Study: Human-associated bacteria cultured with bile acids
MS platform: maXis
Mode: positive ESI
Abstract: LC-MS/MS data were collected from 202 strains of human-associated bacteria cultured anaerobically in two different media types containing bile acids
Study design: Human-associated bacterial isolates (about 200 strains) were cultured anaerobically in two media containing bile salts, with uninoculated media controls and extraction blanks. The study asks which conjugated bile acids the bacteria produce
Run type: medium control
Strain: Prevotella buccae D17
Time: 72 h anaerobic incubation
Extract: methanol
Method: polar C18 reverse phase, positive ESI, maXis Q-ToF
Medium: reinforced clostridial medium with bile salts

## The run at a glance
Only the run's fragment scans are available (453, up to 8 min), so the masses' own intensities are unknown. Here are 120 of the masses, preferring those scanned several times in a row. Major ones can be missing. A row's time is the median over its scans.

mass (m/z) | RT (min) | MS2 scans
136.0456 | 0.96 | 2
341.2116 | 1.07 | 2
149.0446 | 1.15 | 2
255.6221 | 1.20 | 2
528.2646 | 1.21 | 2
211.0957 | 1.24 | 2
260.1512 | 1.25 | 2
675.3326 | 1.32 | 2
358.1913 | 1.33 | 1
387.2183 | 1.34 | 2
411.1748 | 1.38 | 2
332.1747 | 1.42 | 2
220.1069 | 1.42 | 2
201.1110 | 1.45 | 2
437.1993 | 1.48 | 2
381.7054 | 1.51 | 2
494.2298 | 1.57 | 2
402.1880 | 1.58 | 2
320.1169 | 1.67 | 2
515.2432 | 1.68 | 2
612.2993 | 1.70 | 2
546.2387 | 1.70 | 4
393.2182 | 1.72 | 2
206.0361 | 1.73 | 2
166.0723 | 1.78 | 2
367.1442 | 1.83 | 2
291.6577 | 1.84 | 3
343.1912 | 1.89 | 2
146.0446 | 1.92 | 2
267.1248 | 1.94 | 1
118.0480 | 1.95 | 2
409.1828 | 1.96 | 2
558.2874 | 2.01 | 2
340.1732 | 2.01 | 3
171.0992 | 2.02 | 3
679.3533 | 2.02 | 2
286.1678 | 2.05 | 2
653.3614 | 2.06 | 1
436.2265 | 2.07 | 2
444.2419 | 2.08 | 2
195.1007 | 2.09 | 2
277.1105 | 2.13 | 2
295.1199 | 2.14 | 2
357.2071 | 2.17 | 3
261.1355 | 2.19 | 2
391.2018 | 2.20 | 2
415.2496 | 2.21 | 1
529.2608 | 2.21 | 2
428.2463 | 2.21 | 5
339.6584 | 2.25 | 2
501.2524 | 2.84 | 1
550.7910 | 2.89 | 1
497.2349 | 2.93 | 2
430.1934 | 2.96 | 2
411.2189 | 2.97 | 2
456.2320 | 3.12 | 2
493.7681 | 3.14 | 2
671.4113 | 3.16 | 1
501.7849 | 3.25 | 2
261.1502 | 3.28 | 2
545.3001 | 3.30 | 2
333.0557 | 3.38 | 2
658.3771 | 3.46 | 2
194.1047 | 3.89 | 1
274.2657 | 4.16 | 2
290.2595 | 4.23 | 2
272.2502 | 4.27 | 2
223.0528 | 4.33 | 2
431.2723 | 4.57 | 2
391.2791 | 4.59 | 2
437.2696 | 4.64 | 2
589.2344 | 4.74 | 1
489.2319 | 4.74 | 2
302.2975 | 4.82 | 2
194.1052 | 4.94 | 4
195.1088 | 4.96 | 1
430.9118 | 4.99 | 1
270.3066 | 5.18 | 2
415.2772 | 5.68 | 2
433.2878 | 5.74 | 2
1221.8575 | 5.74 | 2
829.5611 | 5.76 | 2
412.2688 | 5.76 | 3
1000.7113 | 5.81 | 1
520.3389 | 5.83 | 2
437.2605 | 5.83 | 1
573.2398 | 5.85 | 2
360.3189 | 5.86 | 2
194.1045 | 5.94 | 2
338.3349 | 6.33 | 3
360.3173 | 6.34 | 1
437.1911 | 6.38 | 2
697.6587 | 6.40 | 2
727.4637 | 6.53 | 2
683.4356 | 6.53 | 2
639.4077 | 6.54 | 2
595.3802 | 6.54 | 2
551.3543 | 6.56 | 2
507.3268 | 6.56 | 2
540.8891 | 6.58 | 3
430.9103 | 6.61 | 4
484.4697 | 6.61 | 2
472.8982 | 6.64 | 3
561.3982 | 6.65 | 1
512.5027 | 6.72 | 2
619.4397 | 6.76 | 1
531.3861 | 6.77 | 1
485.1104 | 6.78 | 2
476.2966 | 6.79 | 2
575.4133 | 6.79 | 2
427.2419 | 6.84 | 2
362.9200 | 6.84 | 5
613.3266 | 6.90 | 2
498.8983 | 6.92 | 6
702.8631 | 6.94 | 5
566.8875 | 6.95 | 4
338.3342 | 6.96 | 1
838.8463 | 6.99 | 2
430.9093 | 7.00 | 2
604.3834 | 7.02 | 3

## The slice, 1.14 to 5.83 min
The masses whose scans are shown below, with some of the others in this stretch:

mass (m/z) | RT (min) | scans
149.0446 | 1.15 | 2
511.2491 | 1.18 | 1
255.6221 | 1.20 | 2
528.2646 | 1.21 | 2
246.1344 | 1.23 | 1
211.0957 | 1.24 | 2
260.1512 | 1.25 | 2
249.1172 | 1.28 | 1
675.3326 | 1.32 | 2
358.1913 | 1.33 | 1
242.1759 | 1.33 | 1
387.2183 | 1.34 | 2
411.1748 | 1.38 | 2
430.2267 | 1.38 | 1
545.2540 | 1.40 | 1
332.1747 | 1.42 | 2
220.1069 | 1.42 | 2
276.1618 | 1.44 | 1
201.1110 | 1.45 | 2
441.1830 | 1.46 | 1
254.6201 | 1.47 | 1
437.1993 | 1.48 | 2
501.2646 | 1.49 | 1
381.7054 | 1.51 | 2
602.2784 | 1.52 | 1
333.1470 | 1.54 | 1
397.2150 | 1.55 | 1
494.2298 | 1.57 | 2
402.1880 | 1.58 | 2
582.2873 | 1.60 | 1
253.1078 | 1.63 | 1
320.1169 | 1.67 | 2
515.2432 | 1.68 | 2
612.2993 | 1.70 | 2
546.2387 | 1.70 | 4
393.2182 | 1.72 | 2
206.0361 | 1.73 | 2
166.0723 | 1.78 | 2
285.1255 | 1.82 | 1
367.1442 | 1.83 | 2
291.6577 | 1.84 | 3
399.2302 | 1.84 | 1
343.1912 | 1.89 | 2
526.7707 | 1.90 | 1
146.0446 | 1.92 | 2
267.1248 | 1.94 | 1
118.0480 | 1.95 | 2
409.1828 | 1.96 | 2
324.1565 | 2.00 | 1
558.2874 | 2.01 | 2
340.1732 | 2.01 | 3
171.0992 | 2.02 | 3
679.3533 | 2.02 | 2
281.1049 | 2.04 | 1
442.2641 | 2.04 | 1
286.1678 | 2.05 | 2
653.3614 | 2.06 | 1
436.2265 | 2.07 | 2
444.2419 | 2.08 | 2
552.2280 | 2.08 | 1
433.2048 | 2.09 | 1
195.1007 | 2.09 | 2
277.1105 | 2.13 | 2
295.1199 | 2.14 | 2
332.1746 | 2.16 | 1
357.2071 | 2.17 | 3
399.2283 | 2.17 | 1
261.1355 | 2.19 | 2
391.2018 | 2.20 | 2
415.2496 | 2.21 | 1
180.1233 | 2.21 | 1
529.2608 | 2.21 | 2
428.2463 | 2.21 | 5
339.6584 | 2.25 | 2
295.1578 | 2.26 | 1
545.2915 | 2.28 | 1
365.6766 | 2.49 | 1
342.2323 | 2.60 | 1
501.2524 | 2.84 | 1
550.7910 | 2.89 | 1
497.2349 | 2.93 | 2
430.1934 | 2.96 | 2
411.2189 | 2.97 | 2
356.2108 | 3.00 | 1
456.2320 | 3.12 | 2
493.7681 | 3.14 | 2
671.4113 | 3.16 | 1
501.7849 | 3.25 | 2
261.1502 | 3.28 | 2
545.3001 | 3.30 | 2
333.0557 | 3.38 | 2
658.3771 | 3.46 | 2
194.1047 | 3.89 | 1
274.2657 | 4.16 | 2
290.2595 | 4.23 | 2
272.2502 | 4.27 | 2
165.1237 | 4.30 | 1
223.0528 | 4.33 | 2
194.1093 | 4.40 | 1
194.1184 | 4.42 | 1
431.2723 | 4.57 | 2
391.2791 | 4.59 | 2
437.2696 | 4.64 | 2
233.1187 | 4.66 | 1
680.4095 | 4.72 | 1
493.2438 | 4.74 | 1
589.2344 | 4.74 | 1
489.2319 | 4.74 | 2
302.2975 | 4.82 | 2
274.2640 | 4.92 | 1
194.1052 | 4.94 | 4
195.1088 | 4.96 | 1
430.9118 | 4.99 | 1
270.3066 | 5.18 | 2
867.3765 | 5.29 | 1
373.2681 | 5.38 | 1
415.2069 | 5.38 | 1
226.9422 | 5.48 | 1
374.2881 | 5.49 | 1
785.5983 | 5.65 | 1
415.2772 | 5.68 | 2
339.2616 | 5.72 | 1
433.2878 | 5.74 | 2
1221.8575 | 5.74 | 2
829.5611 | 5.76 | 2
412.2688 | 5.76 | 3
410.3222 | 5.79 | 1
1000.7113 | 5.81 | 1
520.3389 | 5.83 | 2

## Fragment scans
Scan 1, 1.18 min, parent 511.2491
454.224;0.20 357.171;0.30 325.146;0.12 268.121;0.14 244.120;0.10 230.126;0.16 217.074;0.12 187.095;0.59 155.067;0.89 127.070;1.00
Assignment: Likely formula C22H34N6O8 ([M+H]+, ion C22H35N6O8+). This scan alone may not settle the call. (p = 0.76).
Assigned peaks:
  217.074 C12H11NO3+•
  244.120 C12H14N5O+
  325.146 C9H21N6O7+
Chance of each structure for C22H34N6O8 [M+H]+:
  CC(NC(=O)C1CCCN1C(=O)CNC(=O)C1CC(O)CN1C(=O)C1CCCN1C(=O)CN)C(=O)O (0.40)
  not listed (0.60)

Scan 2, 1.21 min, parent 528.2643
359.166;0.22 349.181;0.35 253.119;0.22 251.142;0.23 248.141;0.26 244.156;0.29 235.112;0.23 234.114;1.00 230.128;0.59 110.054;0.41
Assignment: Best ion formula, uncertain: C23H38N5O9+. This scan alone may not settle the call. (p = 0.64).
Assigned peaks:
  230.128 C13H16N3O+
  234.114 C16H14N2+•
  235.112 C17H15O+
  244.156 C13H18N5+
  248.141 C15H20O3+•
  253.119 C12H17N2O4+

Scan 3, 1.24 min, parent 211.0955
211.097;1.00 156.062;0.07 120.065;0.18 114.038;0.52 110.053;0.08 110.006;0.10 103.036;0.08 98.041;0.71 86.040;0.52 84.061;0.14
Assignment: Formula: undetermined. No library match.

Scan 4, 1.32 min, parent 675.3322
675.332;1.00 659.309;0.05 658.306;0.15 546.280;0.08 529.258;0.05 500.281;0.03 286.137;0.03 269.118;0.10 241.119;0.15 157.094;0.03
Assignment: Likely formula C27H46N8O12 ([M+H]+, ion C27H47N8O12+). This scan alone may not settle the call. (p = 0.81).
Assigned peaks:
  269.118 C17H17O3+
  529.258 C17H37N8O11+
  658.306 C27H44N7O12+
  675.332 C27H47N8O12+ (precursor)
Chance of each structure for C27H46N8O12 [M+H]+:
  CC(C)CC(NC(=O)C(CCC(=O)O)NC(=O)C(N)CCCN=C(N)N)C(=O)NC(CCC(=O)O)C(=O)NC(CCC(=O)O)C(=O)O (0.13)
  CCC(C)C(NC(=O)C(CCC(=O)O)NC(=O)C(N)CCCNC(=N)N)C(=O)NC(CCC(=O)O)C(=O)NC(CCC(=O)O)C(=O)O (in silico) (0.04)
  not listed (0.83)

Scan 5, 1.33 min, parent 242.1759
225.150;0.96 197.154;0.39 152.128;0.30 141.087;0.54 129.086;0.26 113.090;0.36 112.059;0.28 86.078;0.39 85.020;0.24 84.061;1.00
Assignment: Best ion formula, uncertain: C13H24NO3+. Much of the strong signal is not assigned to this ion.

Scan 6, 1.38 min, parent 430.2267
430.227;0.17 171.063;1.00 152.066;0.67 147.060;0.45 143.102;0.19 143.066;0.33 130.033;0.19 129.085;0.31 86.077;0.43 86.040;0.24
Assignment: Best ion formula, uncertain: C18H32N5O7+. This scan alone may not settle the call.

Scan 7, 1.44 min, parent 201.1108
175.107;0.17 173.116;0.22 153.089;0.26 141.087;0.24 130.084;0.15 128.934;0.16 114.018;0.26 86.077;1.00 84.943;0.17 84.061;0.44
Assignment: Precursor loses CO to 173.116. Formula: undetermined. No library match.

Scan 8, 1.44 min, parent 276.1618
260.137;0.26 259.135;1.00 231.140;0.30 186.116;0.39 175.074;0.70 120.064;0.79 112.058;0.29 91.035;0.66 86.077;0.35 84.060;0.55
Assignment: Precursor loses NH3 to 259.135, CH3NO to 231.140. Formula: undetermined. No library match.

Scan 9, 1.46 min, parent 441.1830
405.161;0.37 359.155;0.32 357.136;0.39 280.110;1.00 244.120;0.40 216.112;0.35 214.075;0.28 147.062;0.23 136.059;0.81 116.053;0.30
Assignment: Precursor loses 2 H2O to 405.161. Formula: undetermined. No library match.

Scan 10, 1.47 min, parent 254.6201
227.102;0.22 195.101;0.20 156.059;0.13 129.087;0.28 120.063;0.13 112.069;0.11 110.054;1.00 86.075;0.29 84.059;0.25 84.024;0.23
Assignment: Formula: undetermined. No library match.

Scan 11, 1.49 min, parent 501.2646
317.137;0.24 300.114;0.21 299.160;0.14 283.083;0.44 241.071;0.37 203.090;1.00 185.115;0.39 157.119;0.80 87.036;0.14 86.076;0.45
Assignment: Best ion formula, uncertain: C21H37N6O8+. This scan alone may not settle the call. (p = 0.69).
Assigned peaks:
  185.115 C6H13N6O+
  203.090 C9H15O5+
  299.160 C14H23N2O5+
  300.114 C7H18N5O8+
Chance of each structure for C21H36N6O8 [M+H]+:
  CC(C)CC(NC(=O)C(C)N)C(=O)NC(CC(N)=O)C(=O)NC(CO)C(=O)N1CCCC1C(=O)O (0.10)
  CCC(C)C(N)C(=O)NC(C)C(=O)NCC(=O)NCC(=O)N1CCCC1C(=O)NC(CO)C(=O)O (0.06)
  not listed (0.84)

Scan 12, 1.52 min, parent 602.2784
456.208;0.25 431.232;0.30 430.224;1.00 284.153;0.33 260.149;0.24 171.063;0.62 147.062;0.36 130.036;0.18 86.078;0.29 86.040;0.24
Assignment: Likely formula C24H39N7O11 ([M+H]+, ion C24H40N7O11+). This scan alone may not settle the call. (p = 0.84).
Assigned peaks:
  284.153 C17H20N2O2+•
  430.224 C13H32N7O9+
  456.208 C19H30N5O8+

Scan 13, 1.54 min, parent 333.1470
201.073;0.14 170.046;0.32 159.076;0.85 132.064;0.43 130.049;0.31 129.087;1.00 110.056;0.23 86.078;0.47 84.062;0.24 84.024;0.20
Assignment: By mass alone: 159.076 C6H11N2O3+, 130.049 C5H8NO3+. Formula: undetermined. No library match.

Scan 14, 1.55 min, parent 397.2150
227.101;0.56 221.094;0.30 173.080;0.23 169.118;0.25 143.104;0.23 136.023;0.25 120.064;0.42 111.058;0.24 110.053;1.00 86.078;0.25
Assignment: Formula: undetermined. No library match.

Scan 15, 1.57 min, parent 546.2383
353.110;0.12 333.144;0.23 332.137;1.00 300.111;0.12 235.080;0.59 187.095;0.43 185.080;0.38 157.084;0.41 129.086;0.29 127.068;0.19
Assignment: Best ion formula, uncertain: C22H36N5O11+. This scan alone may not settle the call. (p = 0.59).
Assigned peaks:
  185.080 C9H13O4+
  235.080 C9H15O7+
  300.111 C16H16N2O4+•
  332.137 C17H20N2O5+•
  333.144 C17H21N2O5+

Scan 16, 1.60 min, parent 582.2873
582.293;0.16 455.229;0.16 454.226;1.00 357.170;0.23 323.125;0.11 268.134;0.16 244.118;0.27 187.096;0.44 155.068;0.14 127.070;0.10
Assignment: Best ion formula, uncertain: C25H40N7O9+. This scan alone may not settle the call. (p = 0.66).
Assigned peaks:
  187.096 C9H15O4+
  268.134 C17H18NO2+
  323.125 C15H19N2O6+
  454.226 C15H32N7O9+
  582.293 C25H40N7O9+ (precursor)
Chance of each structure for C25H39N7O9 [M+H]+:
  CC(N)C(=O)NCC(=O)N1CCCC1C(=O)N1CC(O)CC1C(=O)NCC(=O)N1CCCC1C(=O)NC(C)C(=O)O (in silico) (0.10)
  not listed (0.90)

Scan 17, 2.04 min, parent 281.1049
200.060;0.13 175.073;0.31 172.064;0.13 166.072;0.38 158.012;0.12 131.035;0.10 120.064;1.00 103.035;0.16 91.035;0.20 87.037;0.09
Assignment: Reads as magnesium adduct ion (MgC11H19N3O2S+). (p = 0.56)

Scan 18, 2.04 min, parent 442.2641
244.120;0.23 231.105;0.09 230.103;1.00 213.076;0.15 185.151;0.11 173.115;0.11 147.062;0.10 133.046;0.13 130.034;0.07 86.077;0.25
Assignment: Best ion formula, uncertain: C20H36N5O6+. This scan alone may not settle the call. (p = 0.67)

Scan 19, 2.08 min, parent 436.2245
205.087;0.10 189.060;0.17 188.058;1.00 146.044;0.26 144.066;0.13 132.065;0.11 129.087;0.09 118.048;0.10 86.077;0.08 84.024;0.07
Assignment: By mass alone: 144.066 C6H10NO3+, 132.065 C5H10NO3+. Formula: undetermined. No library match.

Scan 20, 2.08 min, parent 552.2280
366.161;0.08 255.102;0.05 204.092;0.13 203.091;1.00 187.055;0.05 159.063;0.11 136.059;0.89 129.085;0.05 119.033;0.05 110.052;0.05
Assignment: Likely formula C24H33N5O10 ([M+H]+, ion C24H34N5O10+). This scan alone may not settle the call. (p = 0.83).
Assigned peaks:
  119.033 C4H7O4+
  203.091 C9H15O5+
  255.102 C16H15O3+
  366.161 C12H24N5O8+
Chance of each structure for C24H33N5O10 [M+H]+:
  CC(NC(=O)C(N)CC(=O)O)C(=O)NC(Cc1ccc(O)cc1)C(=O)N1CCCC1C(=O)NC(CO)C(=O)O (0.44)
  not listed (0.56)

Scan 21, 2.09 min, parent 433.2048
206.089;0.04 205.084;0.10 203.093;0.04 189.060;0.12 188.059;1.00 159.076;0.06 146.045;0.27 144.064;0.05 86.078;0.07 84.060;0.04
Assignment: Best ion formula, uncertain: C19H30N4NaO6+. This ion alone may not settle the call. (p = 0.61).
Assigned peaks:
  146.045 C5H8NO4+
  159.076 C6H11N2O3+
  205.084 C10H14NaO3+

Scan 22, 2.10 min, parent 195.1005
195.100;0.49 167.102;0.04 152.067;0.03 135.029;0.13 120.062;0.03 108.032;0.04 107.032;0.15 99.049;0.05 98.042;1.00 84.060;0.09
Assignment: Best ion formula, uncertain: C11H15O3+. This scan alone may not settle the call. Much of the strong signal is not assigned to this ion.

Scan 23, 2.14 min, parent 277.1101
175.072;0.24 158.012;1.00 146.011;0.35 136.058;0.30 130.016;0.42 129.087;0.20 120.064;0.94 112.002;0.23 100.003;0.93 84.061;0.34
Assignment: Formula: undetermined. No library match.

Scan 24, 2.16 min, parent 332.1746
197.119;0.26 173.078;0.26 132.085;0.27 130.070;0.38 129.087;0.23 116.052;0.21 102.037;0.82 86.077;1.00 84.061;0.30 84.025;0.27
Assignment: Formula: undetermined. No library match.

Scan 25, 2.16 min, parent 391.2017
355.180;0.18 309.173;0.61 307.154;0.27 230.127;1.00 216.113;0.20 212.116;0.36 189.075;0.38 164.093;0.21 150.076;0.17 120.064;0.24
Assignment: Precursor loses 2 H2O to 355.180. Formula: undetermined. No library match.

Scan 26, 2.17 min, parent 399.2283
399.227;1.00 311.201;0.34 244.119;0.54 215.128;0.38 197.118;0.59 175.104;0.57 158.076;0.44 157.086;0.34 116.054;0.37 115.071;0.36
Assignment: Best ion formula, uncertain: C23H31N2O4+.

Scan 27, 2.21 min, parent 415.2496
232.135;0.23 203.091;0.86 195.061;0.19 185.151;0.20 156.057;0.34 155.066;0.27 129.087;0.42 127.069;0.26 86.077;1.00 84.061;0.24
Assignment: Formula: undetermined. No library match.

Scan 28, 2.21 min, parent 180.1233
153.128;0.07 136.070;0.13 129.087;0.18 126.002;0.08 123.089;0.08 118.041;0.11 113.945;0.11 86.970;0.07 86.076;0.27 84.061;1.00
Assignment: Formula: undetermined. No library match.

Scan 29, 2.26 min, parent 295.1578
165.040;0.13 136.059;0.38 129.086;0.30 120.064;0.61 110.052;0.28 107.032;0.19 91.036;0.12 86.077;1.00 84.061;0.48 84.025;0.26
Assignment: Formula: undetermined. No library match.

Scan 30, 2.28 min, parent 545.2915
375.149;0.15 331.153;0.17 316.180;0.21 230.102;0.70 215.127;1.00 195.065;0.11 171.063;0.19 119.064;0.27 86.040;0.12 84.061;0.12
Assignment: Best ion formula, uncertain: C23H41N6O9+. This scan alone may not settle the call. (p = 0.70).
Assigned peaks:
  195.065 C10H11O4+
  215.127 C11H19O4+
  230.102 C10H16NO5+
  316.180 C18H24N2O3+•
  375.149 C14H23N4O8+

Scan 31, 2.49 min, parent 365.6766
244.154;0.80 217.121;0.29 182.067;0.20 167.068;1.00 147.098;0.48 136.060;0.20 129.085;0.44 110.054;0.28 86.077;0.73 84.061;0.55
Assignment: Formula: undetermined. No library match.

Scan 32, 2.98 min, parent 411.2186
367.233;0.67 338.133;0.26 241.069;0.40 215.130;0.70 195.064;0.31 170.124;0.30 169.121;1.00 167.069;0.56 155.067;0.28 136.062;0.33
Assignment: Likely formula C23H27FN4O2 ([M+H]+, ion C23H28FN4O2+).

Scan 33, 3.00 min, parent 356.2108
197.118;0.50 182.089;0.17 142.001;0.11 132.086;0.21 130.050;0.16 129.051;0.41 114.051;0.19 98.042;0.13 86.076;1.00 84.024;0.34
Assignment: By mass alone: 130.050 C5H8NO3+. Formula: undetermined. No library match.

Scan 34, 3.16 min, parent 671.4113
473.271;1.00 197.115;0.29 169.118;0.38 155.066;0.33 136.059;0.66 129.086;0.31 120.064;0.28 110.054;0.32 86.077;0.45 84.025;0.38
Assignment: Best ion formula, uncertain: C35H55N6O7+. This scan alone may not settle the call. (p = 0.77).
Assigned peaks:
  155.066 C3H11N2O5+
  197.115 C7H13N6O+
  473.271 C20H37N6O7+
Chance of each structure for C35H54N6O7 [M+H]+:
  CC(C)CC(NC(=O)C(Cc1ccccc1)NC(=O)C1CCCN1C(=O)C1CCCN1C(=O)C(NC(=O)C(N)C(C)C)C(C)C)C(=O)O (0.11)
  not listed (0.89)

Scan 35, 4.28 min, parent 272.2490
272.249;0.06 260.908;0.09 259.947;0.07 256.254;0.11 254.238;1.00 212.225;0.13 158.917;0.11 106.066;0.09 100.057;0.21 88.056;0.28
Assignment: Precursor loses H2O to 254.238. Formula: undetermined. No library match.

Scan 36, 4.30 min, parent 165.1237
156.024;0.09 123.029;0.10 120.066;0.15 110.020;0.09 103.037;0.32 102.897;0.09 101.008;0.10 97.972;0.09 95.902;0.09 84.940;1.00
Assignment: Precursor loses C2H7N to 120.066. By mass alone: 120.066 C4H10NO3+. Formula: undetermined. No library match.

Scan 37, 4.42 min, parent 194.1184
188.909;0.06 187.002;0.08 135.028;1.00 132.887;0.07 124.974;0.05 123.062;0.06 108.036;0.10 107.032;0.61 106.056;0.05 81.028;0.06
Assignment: Composition C11H16NO2+; not identified further. This scan alone may not settle the call. Much of the strong signal is not assigned to this ion.

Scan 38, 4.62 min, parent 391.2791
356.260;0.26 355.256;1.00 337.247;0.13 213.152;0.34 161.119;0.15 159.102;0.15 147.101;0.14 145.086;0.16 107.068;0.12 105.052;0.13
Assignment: Precursor loses 2 H2O to 355.256, 3 H2O to 337.247. By mass alone: 159.102 C8H15O3+. Formula: undetermined. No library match.

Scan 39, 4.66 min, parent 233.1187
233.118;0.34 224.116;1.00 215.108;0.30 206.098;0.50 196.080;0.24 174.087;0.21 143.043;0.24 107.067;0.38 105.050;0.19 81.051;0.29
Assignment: Precursor loses H2O to 215.108. Formula: undetermined. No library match.

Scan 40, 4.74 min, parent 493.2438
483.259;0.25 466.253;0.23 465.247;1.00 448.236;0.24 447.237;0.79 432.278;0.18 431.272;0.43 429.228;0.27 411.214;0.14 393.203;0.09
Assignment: Best ion formula, uncertain: C27H33N4O5+. This scan alone may not settle the call.

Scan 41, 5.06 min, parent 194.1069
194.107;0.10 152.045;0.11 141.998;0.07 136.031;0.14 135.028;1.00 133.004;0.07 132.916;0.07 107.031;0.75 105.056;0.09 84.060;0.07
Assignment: Formula: undetermined. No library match.

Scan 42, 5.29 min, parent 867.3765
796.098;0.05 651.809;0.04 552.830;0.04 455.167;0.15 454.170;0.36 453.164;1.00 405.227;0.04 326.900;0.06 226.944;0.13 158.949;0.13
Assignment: Best ion formula, uncertain: C44H60NaO16+. (p = 0.60).
Assigned peaks:
  405.227 C23H33O6+

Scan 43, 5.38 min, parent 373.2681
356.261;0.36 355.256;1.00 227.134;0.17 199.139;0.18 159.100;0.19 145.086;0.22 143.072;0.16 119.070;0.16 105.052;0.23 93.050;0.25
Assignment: Best ion formula, uncertain: C19H37N2O5+. This scan alone may not settle the call.

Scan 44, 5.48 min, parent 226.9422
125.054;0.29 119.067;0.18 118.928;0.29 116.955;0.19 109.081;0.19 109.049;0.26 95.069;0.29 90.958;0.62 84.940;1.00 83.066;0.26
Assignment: Formula: undetermined. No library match.

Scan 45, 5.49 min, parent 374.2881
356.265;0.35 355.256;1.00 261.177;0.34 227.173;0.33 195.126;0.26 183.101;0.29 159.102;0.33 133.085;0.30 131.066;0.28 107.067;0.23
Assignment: By mass alone: 159.102 C8H15O3+. Formula: undetermined. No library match.

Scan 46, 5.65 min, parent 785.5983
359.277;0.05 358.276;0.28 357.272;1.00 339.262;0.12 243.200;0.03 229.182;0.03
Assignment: Best ion formula, uncertain: C48H81O8+. Much of the strong signal is not assigned to this ion.

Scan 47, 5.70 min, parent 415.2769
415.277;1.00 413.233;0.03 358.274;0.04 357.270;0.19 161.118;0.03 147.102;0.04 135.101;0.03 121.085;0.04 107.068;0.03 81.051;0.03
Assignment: By mass alone: 161.118 C8H17O3+, 147.102 C7H15O3+, 135.101 C6H15O3+, 121.085 C5H13O3+. Formula: undetermined. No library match.

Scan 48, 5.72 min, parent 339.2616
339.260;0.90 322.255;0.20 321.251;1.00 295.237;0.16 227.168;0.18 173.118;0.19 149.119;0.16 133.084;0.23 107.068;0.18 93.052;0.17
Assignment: Precursor loses H2O to 321.251. By mass alone: 173.118 C9H17O3+. Formula: undetermined. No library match.

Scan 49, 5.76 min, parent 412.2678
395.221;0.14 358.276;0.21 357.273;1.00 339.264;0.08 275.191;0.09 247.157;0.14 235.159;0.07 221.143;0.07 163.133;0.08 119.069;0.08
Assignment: By mass alone: 163.133 C8H19O3+, 119.069 C5H11O3+. Formula: undetermined. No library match.

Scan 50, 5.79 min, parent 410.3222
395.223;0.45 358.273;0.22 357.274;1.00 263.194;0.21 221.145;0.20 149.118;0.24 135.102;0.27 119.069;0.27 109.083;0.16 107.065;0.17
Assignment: By mass alone: 149.118 C7H17O3+, 135.102 C6H15O3+, 119.069 C5H11O3+. Formula: undetermined. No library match.

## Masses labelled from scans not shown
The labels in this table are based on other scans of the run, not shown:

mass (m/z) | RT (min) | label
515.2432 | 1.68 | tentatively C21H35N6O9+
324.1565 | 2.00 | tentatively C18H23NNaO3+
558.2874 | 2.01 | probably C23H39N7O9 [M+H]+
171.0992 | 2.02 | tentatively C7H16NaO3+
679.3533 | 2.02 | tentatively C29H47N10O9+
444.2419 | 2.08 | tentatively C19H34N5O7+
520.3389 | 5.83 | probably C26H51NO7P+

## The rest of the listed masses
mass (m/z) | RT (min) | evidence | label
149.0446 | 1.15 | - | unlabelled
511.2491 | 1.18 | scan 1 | probably C22H34N6O8 [M+H]+
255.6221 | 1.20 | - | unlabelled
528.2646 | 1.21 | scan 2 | tentatively C23H38N5O9+
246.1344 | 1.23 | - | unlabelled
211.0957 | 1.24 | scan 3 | unlabelled
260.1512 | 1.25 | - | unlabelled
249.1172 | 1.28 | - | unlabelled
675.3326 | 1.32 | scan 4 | probably C27H46N8O12 [M+H]+
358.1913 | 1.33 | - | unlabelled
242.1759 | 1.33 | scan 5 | tentatively C13H24NO3+ (the spectrum may be mixed)
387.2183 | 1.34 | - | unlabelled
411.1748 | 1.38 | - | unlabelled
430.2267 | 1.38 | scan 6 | tentatively C18H32N5O7+
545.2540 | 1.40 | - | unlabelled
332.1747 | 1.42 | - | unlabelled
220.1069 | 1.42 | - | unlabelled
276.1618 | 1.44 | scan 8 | unlabelled
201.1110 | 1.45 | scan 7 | unlabelled
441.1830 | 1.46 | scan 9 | unlabelled
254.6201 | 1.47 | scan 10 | unlabelled
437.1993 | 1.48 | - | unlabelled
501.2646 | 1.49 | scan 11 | tentatively C21H37N6O8+
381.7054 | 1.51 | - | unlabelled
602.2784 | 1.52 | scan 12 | probably C24H39N7O11 [M+H]+
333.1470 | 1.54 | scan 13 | unlabelled
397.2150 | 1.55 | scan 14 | unlabelled
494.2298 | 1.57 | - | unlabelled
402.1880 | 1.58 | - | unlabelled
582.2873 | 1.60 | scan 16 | tentatively C25H40N7O9+
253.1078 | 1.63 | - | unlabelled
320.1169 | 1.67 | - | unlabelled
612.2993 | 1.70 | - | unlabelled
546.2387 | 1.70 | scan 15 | tentatively C22H36N5O11+
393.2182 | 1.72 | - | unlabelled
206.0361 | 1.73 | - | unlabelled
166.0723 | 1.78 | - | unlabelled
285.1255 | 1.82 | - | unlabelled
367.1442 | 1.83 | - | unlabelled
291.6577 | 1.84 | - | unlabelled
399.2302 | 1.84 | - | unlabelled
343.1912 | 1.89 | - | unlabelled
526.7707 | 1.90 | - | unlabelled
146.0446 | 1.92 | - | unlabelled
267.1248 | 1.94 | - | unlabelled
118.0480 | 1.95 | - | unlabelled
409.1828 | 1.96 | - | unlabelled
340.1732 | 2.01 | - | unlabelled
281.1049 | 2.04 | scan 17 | probably a magnesium adduct ion
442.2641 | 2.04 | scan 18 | tentatively C20H36N5O6+
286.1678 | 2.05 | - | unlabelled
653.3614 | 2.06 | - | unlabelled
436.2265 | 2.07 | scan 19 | unlabelled
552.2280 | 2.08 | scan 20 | probably C24H33N5O10 [M+H]+
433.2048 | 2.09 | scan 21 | tentatively C19H30N4NaO6+
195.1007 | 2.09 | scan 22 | tentatively C11H15O3+ (the spectrum may be mixed)
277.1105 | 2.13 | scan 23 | unlabelled
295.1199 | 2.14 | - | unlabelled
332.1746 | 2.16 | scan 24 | unlabelled
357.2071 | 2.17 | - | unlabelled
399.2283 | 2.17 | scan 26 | tentatively C23H31N2O4+
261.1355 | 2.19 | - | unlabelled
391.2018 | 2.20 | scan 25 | unlabelled
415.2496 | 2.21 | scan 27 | unlabelled
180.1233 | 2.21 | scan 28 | unlabelled
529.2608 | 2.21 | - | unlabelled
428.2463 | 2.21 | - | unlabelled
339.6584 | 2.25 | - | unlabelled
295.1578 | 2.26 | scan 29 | unlabelled
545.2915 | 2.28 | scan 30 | tentatively C23H41N6O9+
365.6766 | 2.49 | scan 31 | unlabelled
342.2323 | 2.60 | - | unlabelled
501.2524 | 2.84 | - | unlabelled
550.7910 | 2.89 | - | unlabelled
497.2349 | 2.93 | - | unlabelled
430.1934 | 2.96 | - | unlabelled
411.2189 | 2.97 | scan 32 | probably C23H27FN4O2 [M+H]+
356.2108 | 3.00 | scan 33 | unlabelled
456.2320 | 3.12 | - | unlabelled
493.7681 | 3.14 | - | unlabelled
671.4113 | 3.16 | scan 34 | tentatively C35H55N6O7+
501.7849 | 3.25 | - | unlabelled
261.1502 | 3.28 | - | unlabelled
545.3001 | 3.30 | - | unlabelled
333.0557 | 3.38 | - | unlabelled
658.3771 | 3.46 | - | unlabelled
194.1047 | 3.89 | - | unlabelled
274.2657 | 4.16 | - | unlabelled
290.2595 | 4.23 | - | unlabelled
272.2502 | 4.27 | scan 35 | unlabelled
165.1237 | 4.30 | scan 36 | unlabelled
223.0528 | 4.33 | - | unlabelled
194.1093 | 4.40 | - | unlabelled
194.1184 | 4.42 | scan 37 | probably C11H16NO2+ (the spectrum may be mixed)
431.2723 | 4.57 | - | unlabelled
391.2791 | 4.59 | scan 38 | unlabelled
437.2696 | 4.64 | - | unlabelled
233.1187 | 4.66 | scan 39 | unlabelled
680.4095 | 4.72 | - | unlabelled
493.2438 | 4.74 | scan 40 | tentatively C27H33N4O5+
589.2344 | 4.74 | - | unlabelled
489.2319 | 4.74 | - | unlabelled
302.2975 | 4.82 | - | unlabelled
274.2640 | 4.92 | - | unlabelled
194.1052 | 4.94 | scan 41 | unlabelled
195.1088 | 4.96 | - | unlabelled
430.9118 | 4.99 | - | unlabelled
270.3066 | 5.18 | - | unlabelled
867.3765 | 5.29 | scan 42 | tentatively C44H60NaO16+
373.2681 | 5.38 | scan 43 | tentatively C19H37N2O5+
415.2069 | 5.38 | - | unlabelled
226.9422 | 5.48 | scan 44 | unlabelled
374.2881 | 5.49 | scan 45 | unlabelled
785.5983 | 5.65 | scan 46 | tentatively C48H81O8+ (the spectrum may be mixed)
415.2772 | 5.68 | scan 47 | unlabelled
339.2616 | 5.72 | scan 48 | unlabelled
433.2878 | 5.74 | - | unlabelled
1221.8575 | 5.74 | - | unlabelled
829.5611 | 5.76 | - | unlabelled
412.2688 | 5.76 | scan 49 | unlabelled
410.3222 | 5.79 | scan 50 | unlabelled
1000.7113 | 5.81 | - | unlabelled